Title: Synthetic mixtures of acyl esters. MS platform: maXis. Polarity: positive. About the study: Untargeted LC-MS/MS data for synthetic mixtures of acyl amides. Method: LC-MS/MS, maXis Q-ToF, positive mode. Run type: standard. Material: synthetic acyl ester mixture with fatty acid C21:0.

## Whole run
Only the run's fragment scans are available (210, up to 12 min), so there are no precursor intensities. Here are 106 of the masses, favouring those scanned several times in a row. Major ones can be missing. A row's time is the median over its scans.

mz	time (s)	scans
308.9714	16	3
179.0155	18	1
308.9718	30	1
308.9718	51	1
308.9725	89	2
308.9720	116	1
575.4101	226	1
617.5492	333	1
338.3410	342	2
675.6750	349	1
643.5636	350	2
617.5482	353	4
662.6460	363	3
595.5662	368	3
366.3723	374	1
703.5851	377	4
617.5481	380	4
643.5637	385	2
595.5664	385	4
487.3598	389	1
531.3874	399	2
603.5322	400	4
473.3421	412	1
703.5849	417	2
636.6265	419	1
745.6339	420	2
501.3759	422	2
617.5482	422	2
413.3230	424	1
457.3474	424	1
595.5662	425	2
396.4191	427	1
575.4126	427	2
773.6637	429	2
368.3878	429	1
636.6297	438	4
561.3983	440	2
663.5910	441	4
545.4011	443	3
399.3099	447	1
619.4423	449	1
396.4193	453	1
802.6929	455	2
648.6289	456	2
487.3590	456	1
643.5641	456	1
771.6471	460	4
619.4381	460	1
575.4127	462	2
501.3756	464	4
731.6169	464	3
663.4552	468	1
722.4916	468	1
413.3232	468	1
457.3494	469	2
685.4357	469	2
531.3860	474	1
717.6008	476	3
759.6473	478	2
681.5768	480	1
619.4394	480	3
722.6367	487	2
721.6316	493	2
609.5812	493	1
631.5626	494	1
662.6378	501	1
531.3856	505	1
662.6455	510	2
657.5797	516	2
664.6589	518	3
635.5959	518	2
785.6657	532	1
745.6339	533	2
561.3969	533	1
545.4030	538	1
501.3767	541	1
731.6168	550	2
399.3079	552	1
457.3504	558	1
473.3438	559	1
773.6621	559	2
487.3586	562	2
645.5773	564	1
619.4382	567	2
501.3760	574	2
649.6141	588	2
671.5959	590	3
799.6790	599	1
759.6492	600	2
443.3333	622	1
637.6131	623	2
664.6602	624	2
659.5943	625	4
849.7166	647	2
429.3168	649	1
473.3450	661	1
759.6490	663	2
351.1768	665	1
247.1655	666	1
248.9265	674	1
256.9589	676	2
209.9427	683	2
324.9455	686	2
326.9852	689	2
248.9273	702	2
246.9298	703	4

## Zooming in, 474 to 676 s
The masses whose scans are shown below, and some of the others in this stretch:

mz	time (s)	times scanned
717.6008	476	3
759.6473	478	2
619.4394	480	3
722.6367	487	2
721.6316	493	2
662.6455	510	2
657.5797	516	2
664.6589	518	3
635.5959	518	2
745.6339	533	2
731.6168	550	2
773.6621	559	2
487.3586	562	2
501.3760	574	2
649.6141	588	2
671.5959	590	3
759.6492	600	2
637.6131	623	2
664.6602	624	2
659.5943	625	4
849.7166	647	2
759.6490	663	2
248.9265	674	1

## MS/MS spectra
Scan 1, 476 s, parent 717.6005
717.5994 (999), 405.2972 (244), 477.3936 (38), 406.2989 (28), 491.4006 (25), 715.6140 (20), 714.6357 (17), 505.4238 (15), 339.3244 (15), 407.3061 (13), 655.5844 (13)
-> Tentative composition C43H82NaO6+.
Peak formulas, by exact mass: 339.3244 = C22H43O2+ | 405.2972 = C23H42NaO4+ | 477.3936 = C30H53O4+ | 655.5844 = C40H79O6+ (C3H3Na lost) | 717.5994 = C43H82NaO6+ (precursor)

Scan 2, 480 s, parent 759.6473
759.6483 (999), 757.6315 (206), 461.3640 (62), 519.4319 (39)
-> Tentative composition C46H88NaO6+. A better scan would help confirm this.

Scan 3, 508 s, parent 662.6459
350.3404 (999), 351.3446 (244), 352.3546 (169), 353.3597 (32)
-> Formula candidates: C43H84NO3+ 0.52. If right, neutral C43H83NO3, [M+H]+.

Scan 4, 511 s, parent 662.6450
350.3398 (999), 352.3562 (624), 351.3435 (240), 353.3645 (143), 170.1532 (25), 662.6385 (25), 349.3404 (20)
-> Formula candidates: C43H84NO3+ 0.82. If right, neutral C43H83NO3, [M+H]+. Assuming C43H84NO3+: assigned ions: 352.3562 C23H46NO+, 350.3398 C23H44NO+.

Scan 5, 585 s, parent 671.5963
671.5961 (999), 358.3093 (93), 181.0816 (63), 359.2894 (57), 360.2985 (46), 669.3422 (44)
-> Tentative composition C42H80NaO4+. Another ion of the same compound would help confirm this.

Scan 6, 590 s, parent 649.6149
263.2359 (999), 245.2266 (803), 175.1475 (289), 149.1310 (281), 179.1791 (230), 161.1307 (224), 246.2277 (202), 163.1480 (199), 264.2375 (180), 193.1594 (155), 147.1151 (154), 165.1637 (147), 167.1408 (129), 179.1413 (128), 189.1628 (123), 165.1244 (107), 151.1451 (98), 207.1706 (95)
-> Ion formula C42H81O4+; adduct and structure open. Class: Fatty Acyls.
Peak formulas, by exact mass: 163.1480 = C12H19+ | 165.1637 = C12H21+ | 175.1475 = C13H19+ | 179.1791 = C13H23+ | 189.1628 = C14H21+ | 245.2266 = C18H29+ | 263.2359 = C18H31O+

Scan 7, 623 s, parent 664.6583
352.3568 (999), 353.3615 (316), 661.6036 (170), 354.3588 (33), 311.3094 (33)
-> Tentatively the lipid Cer 43:1;O2 (C43H85NO3, [M+H]+).
Peak formulas, by exact mass: 352.3568 = C23H46NO+

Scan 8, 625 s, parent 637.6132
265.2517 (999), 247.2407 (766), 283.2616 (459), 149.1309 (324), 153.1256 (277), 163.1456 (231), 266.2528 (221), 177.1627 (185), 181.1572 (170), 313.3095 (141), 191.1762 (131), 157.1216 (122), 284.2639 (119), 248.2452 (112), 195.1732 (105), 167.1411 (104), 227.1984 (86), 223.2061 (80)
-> Ion formula C41H81O4+; adduct and structure open.
Peak formulas, by exact mass: 157.1216 = C9H17O2+ | 177.1627 = C13H21+ | 195.1732 = C13H23O+ | 223.2061 = C15H27O+ | 247.2407 = C18H31+ | 265.2517 = C18H33O+ | 283.2616 = C18H35O2+ | 313.3095 = C20H41O2+

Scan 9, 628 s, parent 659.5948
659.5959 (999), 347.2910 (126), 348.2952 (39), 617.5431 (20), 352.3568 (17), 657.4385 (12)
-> [M+Na]+ of C41H80O4; a weak lead is 2-tetracosanoyloxyheptadecanoic acid, CCCCCCCCCCCCCCCCCCCCCCCC(=O)OC(CCCCCCCCCCCCCCC)C(=O)O or something close to it. Another ion of the same compound would help confirm this.
Peak formulas, by exact mass: 347.2910 = C21H40NaO2+ | 659.5959 = C41H80NaO4+ (precursor)

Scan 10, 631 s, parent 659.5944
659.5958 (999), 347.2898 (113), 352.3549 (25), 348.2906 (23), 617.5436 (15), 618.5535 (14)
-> Likely formula C41H80O4 ([M+Na]+, ion C41H80NaO4+). Another ion of the same compound would help confirm this.
Peak formulas, by exact mass: 347.2898 = C21H40NaO2+ | 659.5958 = C41H80NaO4+ (precursor)

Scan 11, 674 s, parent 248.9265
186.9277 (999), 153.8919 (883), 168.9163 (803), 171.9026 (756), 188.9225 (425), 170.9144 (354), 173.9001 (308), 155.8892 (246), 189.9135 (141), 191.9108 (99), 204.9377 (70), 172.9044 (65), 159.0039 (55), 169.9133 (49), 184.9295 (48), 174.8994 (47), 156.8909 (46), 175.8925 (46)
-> Likely inorganic or metal-containing ion.

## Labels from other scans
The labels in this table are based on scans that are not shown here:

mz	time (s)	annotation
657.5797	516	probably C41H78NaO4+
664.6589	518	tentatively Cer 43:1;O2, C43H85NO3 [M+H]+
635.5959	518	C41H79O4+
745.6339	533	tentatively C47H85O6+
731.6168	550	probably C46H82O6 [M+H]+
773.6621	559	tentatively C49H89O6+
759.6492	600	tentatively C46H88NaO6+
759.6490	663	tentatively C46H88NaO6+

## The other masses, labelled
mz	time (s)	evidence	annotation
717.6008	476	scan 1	tentatively C43H82NaO6+
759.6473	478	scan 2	tentatively C46H88NaO6+
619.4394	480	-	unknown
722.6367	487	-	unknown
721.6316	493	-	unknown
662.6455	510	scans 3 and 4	unknown
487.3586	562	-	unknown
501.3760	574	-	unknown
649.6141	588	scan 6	C42H81O4+
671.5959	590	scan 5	tentatively C42H80NaO4+
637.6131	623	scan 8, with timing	probably [M+H]+ of the molecule that gives 659.5943 (tentatively 2-tetracosanoyloxyheptadecanoic acid or an isomer)
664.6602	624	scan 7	tentatively Cer 43:1;O2, C43H85NO3 [M+H]+
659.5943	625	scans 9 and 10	tentatively 2-tetracosanoyloxyheptadecanoic acid or an isomer, C41H80O4 [M+Na]+
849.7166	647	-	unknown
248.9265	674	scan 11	probably an inorganic or metal-containing ion

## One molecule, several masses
- At 625 s, 2 masses probably come from one molecule, tentatively 2-tetracosanoyloxyheptadecanoic acid or an isomer (C41H80O4): 659.5943 [M+Na]+ and 637.6131 [M+H]+.